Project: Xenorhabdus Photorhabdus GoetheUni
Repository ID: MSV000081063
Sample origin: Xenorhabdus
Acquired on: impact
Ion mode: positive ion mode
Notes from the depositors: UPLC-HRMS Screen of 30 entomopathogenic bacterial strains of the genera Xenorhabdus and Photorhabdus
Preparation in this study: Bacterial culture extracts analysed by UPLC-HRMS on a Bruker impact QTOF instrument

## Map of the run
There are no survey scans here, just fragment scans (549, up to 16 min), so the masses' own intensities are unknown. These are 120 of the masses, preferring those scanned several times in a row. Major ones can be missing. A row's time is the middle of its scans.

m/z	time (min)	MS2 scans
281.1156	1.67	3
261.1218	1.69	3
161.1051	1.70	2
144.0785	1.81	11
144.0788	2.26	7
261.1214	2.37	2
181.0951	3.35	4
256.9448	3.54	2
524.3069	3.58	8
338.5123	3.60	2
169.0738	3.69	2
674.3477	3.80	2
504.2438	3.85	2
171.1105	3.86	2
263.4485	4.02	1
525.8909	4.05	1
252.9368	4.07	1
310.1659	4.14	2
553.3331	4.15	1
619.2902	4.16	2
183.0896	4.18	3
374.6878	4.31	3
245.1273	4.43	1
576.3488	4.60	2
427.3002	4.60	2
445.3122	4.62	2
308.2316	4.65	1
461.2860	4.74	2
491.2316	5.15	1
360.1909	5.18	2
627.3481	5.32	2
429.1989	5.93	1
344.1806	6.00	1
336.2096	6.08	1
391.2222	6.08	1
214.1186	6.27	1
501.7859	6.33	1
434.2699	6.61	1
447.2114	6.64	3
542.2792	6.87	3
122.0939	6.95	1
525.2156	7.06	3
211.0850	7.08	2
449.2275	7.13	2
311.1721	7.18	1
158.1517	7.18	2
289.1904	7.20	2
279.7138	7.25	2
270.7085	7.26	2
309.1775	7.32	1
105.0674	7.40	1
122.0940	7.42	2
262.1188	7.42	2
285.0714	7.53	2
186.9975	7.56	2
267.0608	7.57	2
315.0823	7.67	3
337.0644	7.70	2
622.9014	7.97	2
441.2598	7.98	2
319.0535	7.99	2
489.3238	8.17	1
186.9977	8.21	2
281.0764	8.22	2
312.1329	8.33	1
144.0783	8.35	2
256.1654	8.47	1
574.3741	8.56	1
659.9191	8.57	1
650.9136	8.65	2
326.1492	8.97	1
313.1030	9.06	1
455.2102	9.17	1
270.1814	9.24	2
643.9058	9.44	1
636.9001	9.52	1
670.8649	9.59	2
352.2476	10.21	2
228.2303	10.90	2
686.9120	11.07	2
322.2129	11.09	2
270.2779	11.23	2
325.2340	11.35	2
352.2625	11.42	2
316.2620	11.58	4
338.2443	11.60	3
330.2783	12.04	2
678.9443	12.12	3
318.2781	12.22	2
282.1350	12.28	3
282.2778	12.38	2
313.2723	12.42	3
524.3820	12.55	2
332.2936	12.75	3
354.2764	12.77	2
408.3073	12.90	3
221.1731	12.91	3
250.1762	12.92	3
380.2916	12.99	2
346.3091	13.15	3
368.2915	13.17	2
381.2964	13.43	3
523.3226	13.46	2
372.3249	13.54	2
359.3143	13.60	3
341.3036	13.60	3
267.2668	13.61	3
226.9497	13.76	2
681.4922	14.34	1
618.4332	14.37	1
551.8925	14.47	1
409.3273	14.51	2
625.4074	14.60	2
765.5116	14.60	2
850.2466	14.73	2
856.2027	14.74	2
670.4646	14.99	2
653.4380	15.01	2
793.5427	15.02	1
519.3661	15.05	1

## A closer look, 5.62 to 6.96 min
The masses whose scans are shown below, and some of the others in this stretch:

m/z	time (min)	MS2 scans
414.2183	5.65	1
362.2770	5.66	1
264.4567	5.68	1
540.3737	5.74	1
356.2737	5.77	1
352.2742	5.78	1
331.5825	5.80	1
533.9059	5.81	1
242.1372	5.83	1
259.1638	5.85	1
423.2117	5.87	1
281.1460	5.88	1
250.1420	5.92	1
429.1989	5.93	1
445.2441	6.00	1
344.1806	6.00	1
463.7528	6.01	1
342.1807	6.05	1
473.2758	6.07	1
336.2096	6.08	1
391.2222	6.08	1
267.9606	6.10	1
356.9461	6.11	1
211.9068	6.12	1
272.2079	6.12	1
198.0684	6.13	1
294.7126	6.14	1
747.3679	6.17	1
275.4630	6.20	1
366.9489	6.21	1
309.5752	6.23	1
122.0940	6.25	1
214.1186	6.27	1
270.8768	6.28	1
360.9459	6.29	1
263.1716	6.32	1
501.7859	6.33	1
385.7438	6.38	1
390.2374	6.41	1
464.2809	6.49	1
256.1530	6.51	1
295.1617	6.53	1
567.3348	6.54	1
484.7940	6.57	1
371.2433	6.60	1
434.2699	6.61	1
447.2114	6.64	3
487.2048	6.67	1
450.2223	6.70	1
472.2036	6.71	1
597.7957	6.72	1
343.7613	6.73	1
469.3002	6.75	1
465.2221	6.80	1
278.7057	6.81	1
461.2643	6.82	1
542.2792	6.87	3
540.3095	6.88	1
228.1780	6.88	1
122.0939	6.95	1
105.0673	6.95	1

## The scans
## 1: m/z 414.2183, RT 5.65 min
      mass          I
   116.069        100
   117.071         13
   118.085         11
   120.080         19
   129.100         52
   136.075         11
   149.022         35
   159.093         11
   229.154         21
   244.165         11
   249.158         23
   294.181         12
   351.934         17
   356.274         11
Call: Small ions: 120.080 C8H10N+, 118.085 C5H12NO2+, 116.069 C5H10NO2+. Possible markers: 120.080 (phenylalanine immonium). Candidate ion formulas, none certain: C23H32N3O2S+ 0.20. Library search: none.

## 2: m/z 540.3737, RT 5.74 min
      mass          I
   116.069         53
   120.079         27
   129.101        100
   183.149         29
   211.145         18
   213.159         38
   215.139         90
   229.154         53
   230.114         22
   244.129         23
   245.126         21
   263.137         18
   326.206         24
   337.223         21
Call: C27H50N5O6+; most likely C27H49N5O6 as [M+H]+. No structure assigned. This scan alone may not settle the call.
Fragment ions:
  116.069: C5H10NO2+
  120.079: C8H10N+
  129.101: C6H13N2O+
  183.149: C10H19N2O+
  211.145: C16H19+
  230.114: C14H16NO2+
  245.126: C14H17N2O2+
  263.137: C14H19N2O3+
  326.206: C16H28N3O4+
  337.223: C17H29N4O3+

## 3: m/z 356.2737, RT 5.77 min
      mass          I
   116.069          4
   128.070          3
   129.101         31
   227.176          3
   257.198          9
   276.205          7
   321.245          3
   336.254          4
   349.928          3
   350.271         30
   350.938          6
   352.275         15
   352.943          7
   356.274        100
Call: Small ions: 116.069 C5H10NO2+. No confident formula. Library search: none.

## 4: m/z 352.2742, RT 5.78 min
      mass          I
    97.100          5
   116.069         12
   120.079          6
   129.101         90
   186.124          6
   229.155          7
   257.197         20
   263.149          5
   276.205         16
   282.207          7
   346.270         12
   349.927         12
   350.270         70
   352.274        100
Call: Small ions: 116.069 C5H10NO2+, 97.100 C7H13+. No confident formula. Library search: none.

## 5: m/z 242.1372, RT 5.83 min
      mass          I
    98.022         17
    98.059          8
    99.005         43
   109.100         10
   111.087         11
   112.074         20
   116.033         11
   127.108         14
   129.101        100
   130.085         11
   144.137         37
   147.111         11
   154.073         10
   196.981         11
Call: Tentative composition C12H20NO4+. This scan alone may not settle the call.

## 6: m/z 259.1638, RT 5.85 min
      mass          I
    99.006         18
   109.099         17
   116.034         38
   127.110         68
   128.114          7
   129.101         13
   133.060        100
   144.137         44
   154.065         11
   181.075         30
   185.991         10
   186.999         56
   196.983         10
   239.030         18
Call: Tentatively 4-amino-2-(octanoylamino)-4-oxobutanoic acid, CCCCCCCC(=O)NC(CC(N)=O)C(=O)O or a related isomer (C12H22N2O4, [M+H]+). The candidate was generated in silico.
Fragment ions:
  99.006: C4H3O3+
  109.099: C8H13+
  116.034: C4H6NO3+
  127.110: C8H15O+
  129.101: C6H13N2O+
  133.060: C4H9N2O3+
  144.137: C8H18NO+

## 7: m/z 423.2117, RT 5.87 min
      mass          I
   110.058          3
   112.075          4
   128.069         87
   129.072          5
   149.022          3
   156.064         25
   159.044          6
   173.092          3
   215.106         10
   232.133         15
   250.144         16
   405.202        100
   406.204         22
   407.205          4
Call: Precursor loses H2O to 405.202. Candidate ion formulas, none certain: C21H31N2O7+ 0.56. The first would be C21H30N2O7 as [M+H]+. If C21H31N2O7+: fragment formulas: 405.202 C21H29N2O6+, 250.144 C14H20NO3+, 232.133 C14H18NO2+, 215.106 C14H15O2+, 159.044 C10H7O2+, 156.064 C7H10NO3+, 128.069 C6H10NO2+. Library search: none.

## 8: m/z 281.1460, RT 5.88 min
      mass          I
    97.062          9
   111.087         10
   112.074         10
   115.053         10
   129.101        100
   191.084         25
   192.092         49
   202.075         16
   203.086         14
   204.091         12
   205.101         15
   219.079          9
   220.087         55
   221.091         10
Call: Comes out with scan 6, and together they fit one molecule, C12H22N2O4, as [M+H]+ there and [M+Na]+ here. The ion is then C12H22N2NaO4+.

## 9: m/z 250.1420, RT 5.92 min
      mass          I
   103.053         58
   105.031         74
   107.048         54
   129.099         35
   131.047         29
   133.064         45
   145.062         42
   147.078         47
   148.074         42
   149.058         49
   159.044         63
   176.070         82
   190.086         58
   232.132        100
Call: Tentative composition C14H20NO3+.
Fragment ions:
  103.053: C8H7+
  105.031: C7H5O+
  107.048: C7H7O+
  131.047: C9H7O+
  133.064: C9H9O+
  145.062: C10H9O+
  147.078: C10H11O+
  148.074: C9H10NO+
  149.058: C9H9O2+
  176.070: C10H10NO2+ (C4H10O lost)
  190.086: C11H12NO2+ (C3H8O lost)
  232.132: C14H18NO2+ (H2O lost)

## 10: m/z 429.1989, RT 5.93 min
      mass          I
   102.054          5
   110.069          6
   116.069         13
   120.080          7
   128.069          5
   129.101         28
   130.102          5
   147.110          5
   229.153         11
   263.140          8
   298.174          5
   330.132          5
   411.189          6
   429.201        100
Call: Precursor loses H2O to 411.189. Small ions: 116.069 C5H10NO2+, 102.054 C4H8NO2+. No confident formula. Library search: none.

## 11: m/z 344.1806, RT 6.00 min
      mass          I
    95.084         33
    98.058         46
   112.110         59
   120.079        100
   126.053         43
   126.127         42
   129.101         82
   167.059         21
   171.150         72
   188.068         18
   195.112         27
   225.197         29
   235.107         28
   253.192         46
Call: Small ions: 126.127 C8H16N+, 112.110 C7H14N+. No confident formula. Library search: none.

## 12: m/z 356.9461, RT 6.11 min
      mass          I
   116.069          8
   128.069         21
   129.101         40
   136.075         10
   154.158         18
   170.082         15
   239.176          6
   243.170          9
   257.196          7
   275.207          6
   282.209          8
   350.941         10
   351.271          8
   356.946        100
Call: Small ions: 154.158 C10H20N+, 116.069 C5H10NO2+. No confident formula. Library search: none.

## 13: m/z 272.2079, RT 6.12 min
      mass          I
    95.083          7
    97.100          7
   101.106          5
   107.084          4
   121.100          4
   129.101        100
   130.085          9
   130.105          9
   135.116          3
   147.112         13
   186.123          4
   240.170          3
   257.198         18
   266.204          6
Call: Small ions: 97.100 C7H13+. No confident formula. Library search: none.

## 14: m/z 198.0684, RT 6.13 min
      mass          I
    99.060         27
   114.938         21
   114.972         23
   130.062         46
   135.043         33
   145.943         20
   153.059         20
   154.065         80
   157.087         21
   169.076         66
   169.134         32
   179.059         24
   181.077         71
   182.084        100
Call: No confident formula. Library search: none.

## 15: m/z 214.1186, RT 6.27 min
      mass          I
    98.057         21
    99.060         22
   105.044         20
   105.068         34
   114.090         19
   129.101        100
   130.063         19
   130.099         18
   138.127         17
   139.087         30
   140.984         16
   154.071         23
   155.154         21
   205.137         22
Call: Composition C12H17NNaO+; not identified further. This ion alone may not settle the call. Much of the strong signal is not assigned to this ion.

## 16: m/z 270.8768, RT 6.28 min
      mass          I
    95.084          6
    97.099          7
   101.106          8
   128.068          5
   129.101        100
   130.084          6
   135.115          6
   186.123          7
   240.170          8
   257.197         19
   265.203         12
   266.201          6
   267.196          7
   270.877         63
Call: No confident formula. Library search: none.

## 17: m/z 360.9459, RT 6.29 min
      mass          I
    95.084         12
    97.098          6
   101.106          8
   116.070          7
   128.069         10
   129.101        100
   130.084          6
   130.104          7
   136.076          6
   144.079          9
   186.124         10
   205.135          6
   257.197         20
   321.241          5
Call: Small ions: 116.070 C5H10NO2+, 101.106 C5H13N2+. No confident formula. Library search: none.

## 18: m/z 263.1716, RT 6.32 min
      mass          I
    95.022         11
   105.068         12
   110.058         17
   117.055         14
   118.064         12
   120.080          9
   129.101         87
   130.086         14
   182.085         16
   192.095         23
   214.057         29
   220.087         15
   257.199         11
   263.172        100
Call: No confident formula. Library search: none.

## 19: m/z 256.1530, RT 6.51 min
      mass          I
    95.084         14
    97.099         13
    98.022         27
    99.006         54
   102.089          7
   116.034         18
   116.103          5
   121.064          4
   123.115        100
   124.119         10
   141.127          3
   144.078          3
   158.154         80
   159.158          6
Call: C13H22NO4+; most likely C13H21NO4 as [M+H]+. No structure assigned.
Fragment ions:
  95.084: C7H11+
  97.099: C7H13+
  98.022: C4H4NO2+
  99.006: C4H3O3+
  102.089: C5H12NO+
  116.034: C4H6NO3+
  121.064: C8H9O+
  123.115: C9H15+
  158.154: C9H20NO+ (C4H2O3 lost)

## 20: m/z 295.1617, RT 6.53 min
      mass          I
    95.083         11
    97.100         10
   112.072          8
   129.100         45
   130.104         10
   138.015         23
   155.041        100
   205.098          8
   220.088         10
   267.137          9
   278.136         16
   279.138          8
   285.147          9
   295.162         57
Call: C13H24N2NaO4+; most likely C13H24N2O4 as [M+Na]+. No structure assigned. This scan alone may not settle the call.
Fragment ions:
  97.100: C7H13+
  112.072: C4H11NNaO+
  129.100: C6H13N2O+
  138.015: C4H5NNaO3+
  155.041: C4H8N2NaO3+
  278.136: C13H21NNaO4+ (NH3 lost)
  295.162: C13H24N2NaO4+ (precursor)
Structure candidates for C13H24N2O4 [M+Na]+, most likely first:
  9% CC(C)CCCCCC(=O)NC(CC(N)=O)C(=O)O (in silico)
  4% Asn-C9:0, CCCCCCCCC(=O)NC(CC(N)=O)C(=O)O (in silico)
  87% none of these

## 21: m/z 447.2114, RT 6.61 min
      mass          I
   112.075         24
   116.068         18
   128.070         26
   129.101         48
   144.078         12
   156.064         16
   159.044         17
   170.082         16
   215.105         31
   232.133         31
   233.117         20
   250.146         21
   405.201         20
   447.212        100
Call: Precursor loses C2H2O to 405.201. Small ions: 116.068 C5H10NO2+. Candidate ion formulas, none certain: C23H31N2O7+ 0.40. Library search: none.

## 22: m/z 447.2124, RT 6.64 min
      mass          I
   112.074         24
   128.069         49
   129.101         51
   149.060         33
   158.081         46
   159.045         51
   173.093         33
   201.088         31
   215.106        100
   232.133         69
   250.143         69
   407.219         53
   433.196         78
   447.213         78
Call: Tentative composition C23H31N2O7+.
Fragment ions:
  112.074: C6H10NO+
  128.069: C6H10NO2+
  129.101: C6H13N2O+
  149.060: C9H9O2+
  158.081: C7H12NO3+
  173.093: C12H13O+
  201.088: C13H13O2+
  215.106: C14H15O2+
  232.133: C14H18NO2+
  250.143: C14H20NO3+
  433.196: C22H29N2O7+ (CH2 lost)
  447.213: C23H31N2O7+ (precursor)

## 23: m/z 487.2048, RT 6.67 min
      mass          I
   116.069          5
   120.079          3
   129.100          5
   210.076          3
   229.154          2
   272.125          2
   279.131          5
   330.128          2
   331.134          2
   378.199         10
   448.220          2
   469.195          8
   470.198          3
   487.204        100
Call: Precursor loses H2O to 469.195. Small ions: 116.069 C5H10NO2+. Candidate ion formulas, none certain: C25H31N2O8+ 0.48. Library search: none.

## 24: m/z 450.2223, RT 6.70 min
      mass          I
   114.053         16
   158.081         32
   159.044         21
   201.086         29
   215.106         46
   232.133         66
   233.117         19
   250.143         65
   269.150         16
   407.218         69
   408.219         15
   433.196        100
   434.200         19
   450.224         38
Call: Tentative composition C22H32N3O7+.
Fragment ions:
  114.053: C5H8NO2+
  159.044: C10H7O2+
  201.086: C8H13N2O4+
  215.106: C14H15O2+
  232.133: C14H18NO2+
  250.143: C14H20NO3+
  269.150: C18H21O2+
  407.218: C21H31N2O6+ (HNCO lost)
  433.196: C22H29N2O7+ (NH3 lost)
Structure candidates for C22H31N3O7 [M+H]+, most likely first:
  10% Hetiamacin C, CC(C)CC(NC(=O)C(O)C(O)C1CC(=O)NC(C)N1)C1Cc2cccc(O)c2C(=O)O1
  3% CC(C)CC(NC(=O)C(O)C(O)C1CCCN1C(N)=O)C1Cc2cccc(O)c2C(=O)O1 (in silico)
  87% none of these

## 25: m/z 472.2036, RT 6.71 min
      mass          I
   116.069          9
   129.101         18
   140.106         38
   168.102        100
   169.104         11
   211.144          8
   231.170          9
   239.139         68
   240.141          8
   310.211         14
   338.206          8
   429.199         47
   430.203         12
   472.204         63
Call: Precursor loses HNCO to 429.199. Small ions: 116.069 C5H10NO2+. No confident formula. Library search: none.

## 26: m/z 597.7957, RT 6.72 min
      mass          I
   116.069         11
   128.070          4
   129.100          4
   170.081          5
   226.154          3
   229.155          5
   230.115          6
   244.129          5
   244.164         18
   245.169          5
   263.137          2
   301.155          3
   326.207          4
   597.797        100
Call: Small ions: 116.069 C5H10NO2+. No confident formula. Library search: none.

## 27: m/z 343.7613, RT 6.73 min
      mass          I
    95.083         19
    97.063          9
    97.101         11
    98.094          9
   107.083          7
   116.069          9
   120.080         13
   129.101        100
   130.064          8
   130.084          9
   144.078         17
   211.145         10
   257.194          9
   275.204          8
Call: Small ions: 130.064 C9H8N+, 116.069 C5H10NO2+, 98.094 C6H12N+, 97.101 C7H13+. No confident formula. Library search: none.

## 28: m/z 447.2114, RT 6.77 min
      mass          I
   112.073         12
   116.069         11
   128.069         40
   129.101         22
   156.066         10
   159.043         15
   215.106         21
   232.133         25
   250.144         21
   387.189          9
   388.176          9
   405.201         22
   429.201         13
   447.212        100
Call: Precursor loses H2O to 429.201, C2H2O to 405.201, C2H4O2 to 387.189. Small ions: 116.069 C5H10NO2+. Candidate ion formulas, none certain: C23H31N2O7+ 0.42. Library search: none.

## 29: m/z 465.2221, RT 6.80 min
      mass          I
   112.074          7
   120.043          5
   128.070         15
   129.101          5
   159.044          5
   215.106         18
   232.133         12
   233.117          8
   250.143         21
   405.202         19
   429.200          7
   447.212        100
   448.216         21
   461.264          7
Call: Precursor loses H2O to 447.212, C2H4O2 to 405.202. Candidate ion formulas, none certain: C23H33N2O8+ 0.32. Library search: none.

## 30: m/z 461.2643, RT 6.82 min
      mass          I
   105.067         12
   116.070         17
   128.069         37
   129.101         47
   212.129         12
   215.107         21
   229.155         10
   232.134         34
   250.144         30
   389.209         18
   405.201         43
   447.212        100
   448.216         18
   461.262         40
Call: Precursor loses C4H8 to 405.201. Small ions: 116.070 C5H10NO2+. No confident formula. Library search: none.

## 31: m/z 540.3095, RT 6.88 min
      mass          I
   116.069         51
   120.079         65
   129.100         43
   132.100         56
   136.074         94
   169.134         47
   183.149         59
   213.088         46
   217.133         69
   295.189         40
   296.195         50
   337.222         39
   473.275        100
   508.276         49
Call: Small ions: 116.069 C5H10NO2+. No confident formula. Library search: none.

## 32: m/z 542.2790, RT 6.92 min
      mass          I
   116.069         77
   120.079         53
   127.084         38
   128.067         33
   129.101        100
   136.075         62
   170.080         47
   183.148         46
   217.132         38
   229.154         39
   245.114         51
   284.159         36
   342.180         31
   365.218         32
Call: Small ions: 116.069 C5H10NO2+. No confident formula. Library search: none.

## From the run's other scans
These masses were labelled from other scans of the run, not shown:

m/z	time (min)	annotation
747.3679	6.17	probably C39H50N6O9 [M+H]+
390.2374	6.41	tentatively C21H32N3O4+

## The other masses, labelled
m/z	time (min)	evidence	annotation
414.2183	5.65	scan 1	unknown
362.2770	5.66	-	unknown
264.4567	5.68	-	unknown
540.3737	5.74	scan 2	probably C27H49N5O6 [M+H]+
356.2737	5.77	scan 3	unknown
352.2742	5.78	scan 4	unknown
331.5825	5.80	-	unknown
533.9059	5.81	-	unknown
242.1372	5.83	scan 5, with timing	probably [M+H-NH3]+ of the molecule that gives 259.1638 (tentatively 4-amino-2-(octanoylamino)-4-oxobutanoic acid or an isomer)
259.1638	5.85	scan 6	tentatively 4-amino-2-(octanoylamino)-4-oxobutanoic acid or an isomer, C12H22N2O4 [M+H]+
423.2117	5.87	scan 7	unknown
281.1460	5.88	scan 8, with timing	probably [M+Na]+ of the molecule that gives 259.1638 (tentatively 4-amino-2-(octanoylamino)-4-oxobutanoic acid or an isomer)
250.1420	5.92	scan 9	tentatively C14H20NO3+
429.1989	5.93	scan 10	unknown
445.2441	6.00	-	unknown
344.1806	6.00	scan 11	unknown
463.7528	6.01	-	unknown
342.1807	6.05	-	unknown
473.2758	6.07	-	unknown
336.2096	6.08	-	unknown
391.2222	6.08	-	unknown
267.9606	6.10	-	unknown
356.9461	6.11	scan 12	unknown
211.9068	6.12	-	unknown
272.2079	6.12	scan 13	unknown
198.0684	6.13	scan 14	unknown
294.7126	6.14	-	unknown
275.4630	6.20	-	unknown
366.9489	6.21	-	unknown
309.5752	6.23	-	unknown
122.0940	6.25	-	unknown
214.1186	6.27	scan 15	probably C12H17NNaO+ (the spectrum may be mixed)
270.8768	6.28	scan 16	unknown
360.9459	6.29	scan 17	unknown
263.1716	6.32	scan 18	unknown
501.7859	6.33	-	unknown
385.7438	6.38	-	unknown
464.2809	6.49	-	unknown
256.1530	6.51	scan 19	probably C13H21NO4 [M+H]+
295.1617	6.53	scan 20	probably C13H24N2O4 [M+Na]+
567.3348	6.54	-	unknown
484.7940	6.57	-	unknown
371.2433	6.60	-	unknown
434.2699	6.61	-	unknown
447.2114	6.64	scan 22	tentatively C23H31N2O7+
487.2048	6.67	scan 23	unknown
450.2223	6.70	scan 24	tentatively C22H32N3O7+
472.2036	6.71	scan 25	unknown
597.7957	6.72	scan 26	unknown
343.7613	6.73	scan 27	unknown
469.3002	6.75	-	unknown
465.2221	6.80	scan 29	unknown
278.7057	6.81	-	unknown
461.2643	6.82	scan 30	unknown
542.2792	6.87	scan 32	unknown
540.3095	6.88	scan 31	unknown
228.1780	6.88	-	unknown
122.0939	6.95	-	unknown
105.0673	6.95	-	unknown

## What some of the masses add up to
- At 5.85 min, 3 masses probably come from one molecule, tentatively 4-amino-2-(octanoylamino)-4-oxobutanoic acid or an isomer (C12H22N2O4): 259.1638 [M+H]+, 281.1460 [M+Na]+ and 242.1372 [M+H-NH3]+.